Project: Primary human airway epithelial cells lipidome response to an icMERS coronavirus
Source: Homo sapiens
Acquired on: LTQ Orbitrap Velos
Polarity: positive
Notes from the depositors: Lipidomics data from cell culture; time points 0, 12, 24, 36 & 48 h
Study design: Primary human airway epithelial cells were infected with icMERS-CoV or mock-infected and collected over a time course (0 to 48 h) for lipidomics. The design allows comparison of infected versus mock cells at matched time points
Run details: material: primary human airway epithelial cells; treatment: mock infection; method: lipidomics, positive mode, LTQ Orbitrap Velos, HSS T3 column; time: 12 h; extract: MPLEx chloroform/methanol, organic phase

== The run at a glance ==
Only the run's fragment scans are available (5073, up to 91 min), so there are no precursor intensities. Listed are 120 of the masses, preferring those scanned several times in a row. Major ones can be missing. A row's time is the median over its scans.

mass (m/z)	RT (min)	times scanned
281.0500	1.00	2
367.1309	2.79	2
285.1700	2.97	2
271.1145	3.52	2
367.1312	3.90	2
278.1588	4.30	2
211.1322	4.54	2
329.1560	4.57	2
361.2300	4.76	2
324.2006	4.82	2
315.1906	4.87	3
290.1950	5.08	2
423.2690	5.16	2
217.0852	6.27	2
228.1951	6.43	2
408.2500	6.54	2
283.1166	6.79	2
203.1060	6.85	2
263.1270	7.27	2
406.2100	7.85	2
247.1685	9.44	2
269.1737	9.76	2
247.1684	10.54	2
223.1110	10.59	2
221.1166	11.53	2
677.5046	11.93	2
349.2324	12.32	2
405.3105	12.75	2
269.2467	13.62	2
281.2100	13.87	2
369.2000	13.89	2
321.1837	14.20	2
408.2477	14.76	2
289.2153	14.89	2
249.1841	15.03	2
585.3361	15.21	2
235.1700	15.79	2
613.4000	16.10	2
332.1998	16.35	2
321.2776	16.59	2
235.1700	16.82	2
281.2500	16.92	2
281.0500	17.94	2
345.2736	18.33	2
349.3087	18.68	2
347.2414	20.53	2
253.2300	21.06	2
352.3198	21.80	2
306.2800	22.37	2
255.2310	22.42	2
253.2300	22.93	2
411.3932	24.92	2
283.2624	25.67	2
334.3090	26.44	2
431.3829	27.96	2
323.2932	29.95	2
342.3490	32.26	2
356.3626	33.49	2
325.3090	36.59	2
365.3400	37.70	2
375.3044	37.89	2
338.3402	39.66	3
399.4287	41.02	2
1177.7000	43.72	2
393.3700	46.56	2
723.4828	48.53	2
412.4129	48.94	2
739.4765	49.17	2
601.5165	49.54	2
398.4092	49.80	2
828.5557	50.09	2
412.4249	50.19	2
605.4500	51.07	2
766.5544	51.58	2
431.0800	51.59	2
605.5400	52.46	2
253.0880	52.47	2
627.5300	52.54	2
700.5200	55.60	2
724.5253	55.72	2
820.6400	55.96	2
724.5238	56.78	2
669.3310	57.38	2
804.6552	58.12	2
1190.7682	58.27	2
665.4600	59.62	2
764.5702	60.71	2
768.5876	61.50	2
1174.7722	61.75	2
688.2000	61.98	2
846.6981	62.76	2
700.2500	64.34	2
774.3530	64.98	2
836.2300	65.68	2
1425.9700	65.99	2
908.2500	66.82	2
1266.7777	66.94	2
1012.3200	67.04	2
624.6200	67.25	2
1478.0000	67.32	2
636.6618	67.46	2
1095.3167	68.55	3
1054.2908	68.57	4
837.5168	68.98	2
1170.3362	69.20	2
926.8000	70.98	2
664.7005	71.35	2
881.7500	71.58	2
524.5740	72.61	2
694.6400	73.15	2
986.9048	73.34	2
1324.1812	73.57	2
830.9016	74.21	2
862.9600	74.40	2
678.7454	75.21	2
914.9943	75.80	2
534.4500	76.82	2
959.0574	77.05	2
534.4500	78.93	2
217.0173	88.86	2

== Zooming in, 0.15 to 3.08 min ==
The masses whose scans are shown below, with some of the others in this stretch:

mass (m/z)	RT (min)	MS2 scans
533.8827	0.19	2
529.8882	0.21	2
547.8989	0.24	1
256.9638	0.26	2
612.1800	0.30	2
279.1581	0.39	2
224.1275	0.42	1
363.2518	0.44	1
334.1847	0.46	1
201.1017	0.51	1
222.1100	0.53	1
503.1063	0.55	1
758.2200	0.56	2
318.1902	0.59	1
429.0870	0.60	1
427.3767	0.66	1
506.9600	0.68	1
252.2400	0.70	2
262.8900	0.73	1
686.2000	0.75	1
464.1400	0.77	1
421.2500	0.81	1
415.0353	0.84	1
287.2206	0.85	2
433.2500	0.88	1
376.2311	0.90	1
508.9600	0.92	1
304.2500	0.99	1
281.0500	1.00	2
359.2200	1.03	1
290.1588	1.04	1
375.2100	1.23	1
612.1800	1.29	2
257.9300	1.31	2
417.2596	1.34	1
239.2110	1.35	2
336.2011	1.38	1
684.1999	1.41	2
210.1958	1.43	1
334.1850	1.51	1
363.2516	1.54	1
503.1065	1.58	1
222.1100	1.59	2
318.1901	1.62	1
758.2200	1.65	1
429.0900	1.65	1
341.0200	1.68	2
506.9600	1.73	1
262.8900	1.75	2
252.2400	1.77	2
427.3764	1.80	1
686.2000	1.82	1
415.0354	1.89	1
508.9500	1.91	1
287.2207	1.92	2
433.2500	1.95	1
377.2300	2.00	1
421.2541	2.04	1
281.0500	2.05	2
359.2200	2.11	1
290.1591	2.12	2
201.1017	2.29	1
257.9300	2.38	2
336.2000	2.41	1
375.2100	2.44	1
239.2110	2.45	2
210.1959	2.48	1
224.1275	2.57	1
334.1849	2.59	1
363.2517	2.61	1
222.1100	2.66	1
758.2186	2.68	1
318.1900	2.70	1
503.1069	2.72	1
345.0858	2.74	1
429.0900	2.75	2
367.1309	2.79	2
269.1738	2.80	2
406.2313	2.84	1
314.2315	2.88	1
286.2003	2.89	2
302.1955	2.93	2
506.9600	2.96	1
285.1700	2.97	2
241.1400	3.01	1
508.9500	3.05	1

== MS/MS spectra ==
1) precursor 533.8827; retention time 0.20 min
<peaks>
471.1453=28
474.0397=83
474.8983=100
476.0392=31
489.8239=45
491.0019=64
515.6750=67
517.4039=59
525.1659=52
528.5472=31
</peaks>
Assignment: Reads as inorganic or metal-containing ion. This scan alone may not settle the call. Estimated probability 0.78.

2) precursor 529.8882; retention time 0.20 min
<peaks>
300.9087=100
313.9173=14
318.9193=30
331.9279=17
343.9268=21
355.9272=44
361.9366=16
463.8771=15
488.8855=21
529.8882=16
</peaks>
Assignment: Reads as inorganic or metal-containing ion. Estimated probability 0.80.

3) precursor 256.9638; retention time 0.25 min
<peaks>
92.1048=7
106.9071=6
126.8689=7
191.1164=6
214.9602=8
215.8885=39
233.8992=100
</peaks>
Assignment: Reads as inorganic or metal-containing ion. Estimated probability 0.65.

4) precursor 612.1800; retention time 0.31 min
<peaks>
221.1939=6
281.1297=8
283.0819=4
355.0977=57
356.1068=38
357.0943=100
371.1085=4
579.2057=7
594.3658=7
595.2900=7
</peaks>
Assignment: Reads as siloxane background ion. This scan alone may not settle the call. Estimated probability 0.82.

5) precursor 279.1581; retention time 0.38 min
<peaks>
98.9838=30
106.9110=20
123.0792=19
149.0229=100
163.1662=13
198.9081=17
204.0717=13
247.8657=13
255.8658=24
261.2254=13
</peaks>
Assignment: Ion formula probably C16H23O4+.

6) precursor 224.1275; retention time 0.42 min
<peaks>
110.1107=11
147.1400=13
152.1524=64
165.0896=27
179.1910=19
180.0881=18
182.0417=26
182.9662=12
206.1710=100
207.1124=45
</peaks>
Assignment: Ion formula probably C12H18NO3+. This scan alone may not settle the call. Much of the strong signal is not assigned to this ion.

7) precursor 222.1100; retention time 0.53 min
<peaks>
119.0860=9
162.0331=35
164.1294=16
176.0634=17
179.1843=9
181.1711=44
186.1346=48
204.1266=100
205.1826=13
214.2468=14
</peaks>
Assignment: Ion formula probably C12H16NO3+. This scan alone may not settle the call. Much of the strong signal is not assigned to this ion.

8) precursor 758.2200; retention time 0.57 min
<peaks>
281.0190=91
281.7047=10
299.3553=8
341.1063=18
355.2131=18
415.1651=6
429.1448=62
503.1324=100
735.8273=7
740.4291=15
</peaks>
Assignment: Reads as siloxane background ion. This scan alone may not settle the call. Estimated probability 0.93.

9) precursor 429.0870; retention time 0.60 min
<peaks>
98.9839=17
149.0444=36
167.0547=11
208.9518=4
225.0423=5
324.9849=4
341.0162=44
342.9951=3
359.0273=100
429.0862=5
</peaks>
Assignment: Reads as siloxane background ion. Estimated probability 0.95.

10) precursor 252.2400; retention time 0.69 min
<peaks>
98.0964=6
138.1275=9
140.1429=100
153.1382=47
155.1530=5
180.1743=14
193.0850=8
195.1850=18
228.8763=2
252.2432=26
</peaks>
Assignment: Ion C15H30N3+, likely [M+H]+ of C15H29N3; structure open. Estimated probability 0.76.
Peak formulas, by exact mass: 98.0964: C6H12N+ | 138.1275: C9H16N+ | 140.1429: C9H18N+ | 153.1382: C9H17N2+ (loss of C6H13N) | 155.1530: C9H19N2+ (loss of C6H11N) | 180.1743: C12H22N+ (loss of C3H8N2) | 195.1850: C12H23N2+ (loss of C3H7N) | 252.2432: C15H30N3+ precursor

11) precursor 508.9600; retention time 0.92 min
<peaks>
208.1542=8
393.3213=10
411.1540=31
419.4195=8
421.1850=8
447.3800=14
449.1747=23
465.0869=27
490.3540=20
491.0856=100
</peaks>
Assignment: Reads as inorganic or metal-containing ion. This scan alone may not settle the call. Estimated probability 0.69.

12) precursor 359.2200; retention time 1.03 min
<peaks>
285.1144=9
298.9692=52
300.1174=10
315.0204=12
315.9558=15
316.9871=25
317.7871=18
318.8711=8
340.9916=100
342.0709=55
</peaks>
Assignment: Ion formula probably C22H31O4+. Much of the strong signal is not assigned to this ion.

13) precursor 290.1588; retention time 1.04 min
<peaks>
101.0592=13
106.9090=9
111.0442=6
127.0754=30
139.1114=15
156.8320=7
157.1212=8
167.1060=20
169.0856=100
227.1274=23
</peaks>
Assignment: Ion C13H24NO6+, likely [M+NH4]+ of C13H20O6; structure open. Estimated probability 0.90.
Peak formulas, by exact mass: 101.0592: C5H9O2+ | 111.0442: C6H7O2+ | 127.0754: C7H11O2+ | 139.1114: C9H15O+ | 157.1212: C9H17O2+ | 167.1060: C10H15O2+ | 169.0856: C9H13O3+ | 227.1274: C12H19O4+ (loss of CH5NO2)
Structure candidates for C13H20O6 [M+NH4]+, most likely first: 6,8-dioxotridecanedioic acid, O=C(O)CCCCC(=O)CC(=O)CCCCC(=O)O, p=5% | CCC1CC(=O)OC(C)CC(=O)OC(C)CC(=O)O1, p=3% | CC(C)(CC(=O)CC(=O)CC(C)(C)C(=O)O)C(=O)O (in silico), p=3% | other, p=89%

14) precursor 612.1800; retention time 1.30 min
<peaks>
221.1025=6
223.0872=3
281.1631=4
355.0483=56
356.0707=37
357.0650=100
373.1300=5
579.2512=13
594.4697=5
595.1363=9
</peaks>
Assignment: Reads as siloxane background ion. This scan alone may not settle the call. Estimated probability 0.93.

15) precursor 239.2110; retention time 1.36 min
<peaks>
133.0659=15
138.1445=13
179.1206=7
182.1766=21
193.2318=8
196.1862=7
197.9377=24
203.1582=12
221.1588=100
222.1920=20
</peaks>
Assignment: Composition C14H27N2O+; not identified further. This scan alone may not settle the call. Much of the strong signal is not assigned to this ion.

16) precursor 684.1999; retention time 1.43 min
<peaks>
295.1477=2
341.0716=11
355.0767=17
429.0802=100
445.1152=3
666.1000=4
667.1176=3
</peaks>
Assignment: Reads as siloxane background ion. Estimated probability 0.95.

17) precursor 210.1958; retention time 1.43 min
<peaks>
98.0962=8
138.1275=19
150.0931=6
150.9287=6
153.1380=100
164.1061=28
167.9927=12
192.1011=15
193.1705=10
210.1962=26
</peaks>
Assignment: Ion C12H24N3+, likely [M+H]+ of C12H23N3; structure open. This scan alone may not settle the call. Estimated probability 0.79.
Peak formulas, by exact mass: 98.0962: C6H12N+ | 138.1275: C9H16N+ (loss of C3H8N2) | 153.1380: C9H17N2+ (loss of C3H7N) | 210.1962: C12H24N3+ precursor

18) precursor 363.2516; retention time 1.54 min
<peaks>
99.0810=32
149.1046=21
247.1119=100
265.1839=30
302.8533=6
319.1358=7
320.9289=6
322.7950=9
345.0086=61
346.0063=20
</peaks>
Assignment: Ion formula probably C22H35O4+. Much of the strong signal is not assigned to this ion.

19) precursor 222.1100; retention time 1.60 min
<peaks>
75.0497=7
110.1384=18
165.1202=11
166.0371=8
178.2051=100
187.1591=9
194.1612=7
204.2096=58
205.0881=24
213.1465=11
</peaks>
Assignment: Ion formula probably C12H16NO3+. This scan alone may not settle the call. Much of the strong signal is not assigned to this ion.

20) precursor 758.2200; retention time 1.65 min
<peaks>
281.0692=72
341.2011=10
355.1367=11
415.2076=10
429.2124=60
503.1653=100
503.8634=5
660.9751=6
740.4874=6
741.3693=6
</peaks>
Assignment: Reads as siloxane background ion. This scan alone may not settle the call. Estimated probability 0.92.

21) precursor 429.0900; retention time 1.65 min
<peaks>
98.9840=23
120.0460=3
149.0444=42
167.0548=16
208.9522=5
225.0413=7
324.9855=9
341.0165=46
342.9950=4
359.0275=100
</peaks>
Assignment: Reads as siloxane background ion. Estimated probability 0.95.

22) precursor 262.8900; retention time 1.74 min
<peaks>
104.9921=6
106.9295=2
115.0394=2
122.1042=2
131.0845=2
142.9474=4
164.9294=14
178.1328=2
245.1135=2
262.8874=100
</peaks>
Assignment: Reads as inorganic or metal-containing ion. Estimated probability 0.80.

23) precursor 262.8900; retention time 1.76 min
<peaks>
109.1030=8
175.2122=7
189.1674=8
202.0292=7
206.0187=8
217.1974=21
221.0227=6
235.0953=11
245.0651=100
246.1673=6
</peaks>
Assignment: Reads as inorganic or metal-containing ion. This scan alone may not settle the call. Estimated probability 0.53.

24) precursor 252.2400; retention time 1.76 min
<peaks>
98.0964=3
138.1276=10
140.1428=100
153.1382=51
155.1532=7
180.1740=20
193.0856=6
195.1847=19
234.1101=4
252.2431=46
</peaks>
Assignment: Ion C15H30N3+, likely [M+H]+ of C15H29N3; structure open. Estimated probability 0.76.
Peak formulas, by exact mass: 138.1276: C9H16N+ | 140.1428: C9H18N+ | 153.1382: C9H17N2+ (loss of C6H13N) | 155.1532: C9H19N2+ (loss of C6H11N) | 180.1740: C12H22N+ (loss of C3H8N2) | 195.1847: C12H23N2+ (loss of C3H7N) | 252.2431: C15H30N3+ precursor

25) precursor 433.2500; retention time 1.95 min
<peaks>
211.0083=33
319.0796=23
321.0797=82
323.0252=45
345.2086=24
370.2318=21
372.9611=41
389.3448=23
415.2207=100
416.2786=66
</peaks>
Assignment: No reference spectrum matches. No confident formula.

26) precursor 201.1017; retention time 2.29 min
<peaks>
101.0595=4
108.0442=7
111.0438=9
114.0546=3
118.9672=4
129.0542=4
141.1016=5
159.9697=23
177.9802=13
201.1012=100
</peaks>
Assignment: Ion formula probably C12H13N2O+.

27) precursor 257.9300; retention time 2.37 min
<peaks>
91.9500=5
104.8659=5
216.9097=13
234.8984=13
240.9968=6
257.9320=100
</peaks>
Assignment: Reads as inorganic or metal-containing ion. Estimated probability 0.65.

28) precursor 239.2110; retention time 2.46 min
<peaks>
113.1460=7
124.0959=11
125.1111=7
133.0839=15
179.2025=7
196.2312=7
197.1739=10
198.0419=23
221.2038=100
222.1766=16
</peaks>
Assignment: Composition C14H27N2O+; not identified further. This scan alone may not settle the call.

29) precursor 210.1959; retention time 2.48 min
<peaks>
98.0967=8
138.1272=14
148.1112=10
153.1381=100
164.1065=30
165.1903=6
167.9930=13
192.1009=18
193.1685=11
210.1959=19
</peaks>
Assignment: Ion formula probably C12H24N3+. The call may need more than this one scan. Estimated probability 0.83.
Peak formulas, by exact mass: 98.0967: C6H12N+ | 138.1272: C9H16N+ (loss of C3H8N2) | 153.1381: C9H17N2+ (loss of C3H7N) | 193.1685: C12H21N2+ (loss of NH3) | 210.1959: C12H24N3+ precursor

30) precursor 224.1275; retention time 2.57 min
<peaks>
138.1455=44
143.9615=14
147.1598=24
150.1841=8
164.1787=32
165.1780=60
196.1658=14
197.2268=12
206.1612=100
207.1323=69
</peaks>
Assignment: Ion formula probably C12H18NO3+. This scan alone may not settle the call. Much of the strong signal is not assigned to this ion.

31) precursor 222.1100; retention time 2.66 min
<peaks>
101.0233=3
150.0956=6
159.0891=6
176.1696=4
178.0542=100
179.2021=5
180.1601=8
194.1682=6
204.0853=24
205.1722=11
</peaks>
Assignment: Ion formula probably C12H16NO3+. This scan alone may not settle the call. Much of the strong signal is not assigned to this ion.

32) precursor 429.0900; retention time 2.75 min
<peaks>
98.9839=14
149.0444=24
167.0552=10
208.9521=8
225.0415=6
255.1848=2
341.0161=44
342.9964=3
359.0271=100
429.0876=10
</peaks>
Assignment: Reads as siloxane background ion. Estimated probability 0.95.

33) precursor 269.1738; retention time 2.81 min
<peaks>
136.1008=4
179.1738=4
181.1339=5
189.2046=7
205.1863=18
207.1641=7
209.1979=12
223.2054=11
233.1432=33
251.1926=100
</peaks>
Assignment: Composition C15H25O4+; not identified further. This scan alone may not settle the call. Much of the strong signal is not assigned to this ion.

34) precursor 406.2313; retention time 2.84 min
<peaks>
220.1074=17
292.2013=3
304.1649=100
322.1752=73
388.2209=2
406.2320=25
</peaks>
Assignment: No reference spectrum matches. Candidate ion formulas, none certain: C21H32N3O5+ 0.68. The first would be C21H31N3O5 as [M+H]+. If C21H32N3O5+: assigned ions: 322.1752 C16H24N3O4+, 304.1649 C16H22N3O3+, 220.1074 C11H14N3O2+.

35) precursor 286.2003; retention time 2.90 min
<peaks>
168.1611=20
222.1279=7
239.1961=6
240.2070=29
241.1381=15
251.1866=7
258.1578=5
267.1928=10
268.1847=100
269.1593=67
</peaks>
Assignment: Ion formula probably C15H28NO4+. Much of the strong signal is not assigned to this ion.

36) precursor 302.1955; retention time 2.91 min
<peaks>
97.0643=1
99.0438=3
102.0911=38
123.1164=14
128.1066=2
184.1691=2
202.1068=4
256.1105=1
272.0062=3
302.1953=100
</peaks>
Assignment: Ion C15H28NO5+, likely [M+H]+ of C15H27NO5; structure open. This scan alone may not settle the call. Estimated probability 0.78.
Peak formulas, by exact mass: 99.0438: C5H7O2+ | 102.0911: C5H12NO+ | 123.1164: C9H15+ | 128.1066: C7H14NO+ | 184.1691: C11H22NO+ | 202.1068: C9H16NO4+ | 302.1953: C15H28NO5+ precursor

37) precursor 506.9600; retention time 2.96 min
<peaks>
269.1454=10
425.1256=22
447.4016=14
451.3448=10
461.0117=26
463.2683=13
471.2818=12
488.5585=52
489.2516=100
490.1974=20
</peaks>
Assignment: Reads as inorganic or metal-containing ion. This scan alone may not settle the call. Estimated probability 0.77.

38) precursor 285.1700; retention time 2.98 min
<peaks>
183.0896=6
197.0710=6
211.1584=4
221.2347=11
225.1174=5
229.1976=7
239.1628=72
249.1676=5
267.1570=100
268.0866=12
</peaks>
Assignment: Ion C15H25O5+, likely [M+H]+ of C15H24O5; structure open. This scan alone may not settle the call. Estimated probability 0.88.
Peak formulas, by exact mass: 239.1628: C14H23O3+ (loss of CH2O2) | 267.1570: C15H23O4+ (loss of H2O)

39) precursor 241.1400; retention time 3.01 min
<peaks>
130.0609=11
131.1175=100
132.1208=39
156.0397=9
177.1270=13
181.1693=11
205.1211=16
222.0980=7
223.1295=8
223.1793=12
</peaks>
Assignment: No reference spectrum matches. No confident formula. Fragments with one fitting formula: 131.1175 C6H15N2O+.

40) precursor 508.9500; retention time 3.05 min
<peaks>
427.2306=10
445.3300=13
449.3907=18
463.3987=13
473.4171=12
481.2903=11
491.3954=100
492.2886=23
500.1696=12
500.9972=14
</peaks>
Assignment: Reads as inorganic or metal-containing ion. This scan alone may not settle the call. Estimated probability 0.78.

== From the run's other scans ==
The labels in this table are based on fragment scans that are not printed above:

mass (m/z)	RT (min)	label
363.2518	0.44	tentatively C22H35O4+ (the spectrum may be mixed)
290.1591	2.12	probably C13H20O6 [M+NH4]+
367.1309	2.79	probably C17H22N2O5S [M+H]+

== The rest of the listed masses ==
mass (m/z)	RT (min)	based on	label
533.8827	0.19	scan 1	probably an inorganic or metal-containing ion
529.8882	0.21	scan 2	probably an inorganic or metal-containing ion
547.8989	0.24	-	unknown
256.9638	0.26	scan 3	probably an inorganic or metal-containing ion
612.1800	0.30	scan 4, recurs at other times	probably a siloxane background ion (perhaps background, or a peak's tail)
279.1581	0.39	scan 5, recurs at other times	tentatively C16H23O4+ (perhaps background, or a peak's tail)
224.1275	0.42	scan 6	tentatively C12H18NO3+ (the spectrum may be mixed)
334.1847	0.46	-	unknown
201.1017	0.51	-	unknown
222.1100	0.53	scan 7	tentatively C12H16NO3+ (the spectrum may be mixed)
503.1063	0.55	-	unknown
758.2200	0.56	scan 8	probably a siloxane background ion
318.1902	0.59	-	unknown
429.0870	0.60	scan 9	probably a siloxane background ion
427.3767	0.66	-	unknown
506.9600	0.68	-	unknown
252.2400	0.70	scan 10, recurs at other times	probably C15H29N3 [M+H]+ (perhaps background, or a peak's tail)
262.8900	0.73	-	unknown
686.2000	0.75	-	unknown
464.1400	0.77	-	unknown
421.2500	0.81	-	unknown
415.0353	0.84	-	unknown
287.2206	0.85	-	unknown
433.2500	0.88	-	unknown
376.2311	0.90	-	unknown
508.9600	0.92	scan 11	probably an inorganic or metal-containing ion
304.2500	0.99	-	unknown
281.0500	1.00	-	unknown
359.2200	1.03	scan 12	tentatively C22H31O4+ (the spectrum may be mixed)
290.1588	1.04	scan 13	probably C13H20O6 [M+NH4]+
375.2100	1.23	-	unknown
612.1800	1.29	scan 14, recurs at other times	probably a siloxane background ion (perhaps background, or a peak's tail)
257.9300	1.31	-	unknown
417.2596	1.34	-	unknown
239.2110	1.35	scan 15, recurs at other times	probably C14H27N2O+ (the spectrum may be mixed) (perhaps background, or a peak's tail)
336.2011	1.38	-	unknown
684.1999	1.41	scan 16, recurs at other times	probably a siloxane background ion (perhaps background, or a peak's tail)
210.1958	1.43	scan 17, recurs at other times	probably C12H23N3 [M+H]+ (perhaps background, or a peak's tail)
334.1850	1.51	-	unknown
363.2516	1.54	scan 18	tentatively C22H35O4+ (the spectrum may be mixed)
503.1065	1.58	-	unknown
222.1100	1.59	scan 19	tentatively C12H16NO3+ (the spectrum may be mixed)
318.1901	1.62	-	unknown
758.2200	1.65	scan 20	probably a siloxane background ion
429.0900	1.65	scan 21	probably a siloxane background ion
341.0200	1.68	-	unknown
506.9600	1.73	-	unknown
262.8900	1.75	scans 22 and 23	probably an inorganic or metal-containing ion
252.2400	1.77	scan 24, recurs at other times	probably C15H29N3 [M+H]+ (perhaps background, or a peak's tail)
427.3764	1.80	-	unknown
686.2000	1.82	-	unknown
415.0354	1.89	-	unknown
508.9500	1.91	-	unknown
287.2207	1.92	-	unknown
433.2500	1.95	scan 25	unknown
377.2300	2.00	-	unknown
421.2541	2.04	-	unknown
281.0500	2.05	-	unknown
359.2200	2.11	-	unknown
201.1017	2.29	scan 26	tentatively C12H13N2O+
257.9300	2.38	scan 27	probably an inorganic or metal-containing ion
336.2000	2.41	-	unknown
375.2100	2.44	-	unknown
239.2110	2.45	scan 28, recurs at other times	probably C14H27N2O+ (perhaps background, or a peak's tail)
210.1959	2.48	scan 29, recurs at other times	tentatively C12H24N3+ (perhaps background, or a peak's tail)
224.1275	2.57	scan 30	tentatively C12H18NO3+ (the spectrum may be mixed)
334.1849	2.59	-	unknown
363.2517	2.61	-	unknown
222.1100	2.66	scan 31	tentatively C12H16NO3+ (the spectrum may be mixed)
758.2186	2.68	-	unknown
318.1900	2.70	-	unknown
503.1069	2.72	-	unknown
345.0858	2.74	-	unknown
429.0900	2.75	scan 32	probably a siloxane background ion
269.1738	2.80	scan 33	probably C15H25O4+ (the spectrum may be mixed)
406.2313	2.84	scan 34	unknown
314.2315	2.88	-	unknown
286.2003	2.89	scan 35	tentatively C15H28NO4+ (the spectrum may be mixed)
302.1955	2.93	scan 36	probably C15H27NO5 [M+H]+
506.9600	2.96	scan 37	probably an inorganic or metal-containing ion
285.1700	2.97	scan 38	probably C15H24O5 [M+H]+
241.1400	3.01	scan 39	unknown
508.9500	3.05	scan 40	probably an inorganic or metal-containing ion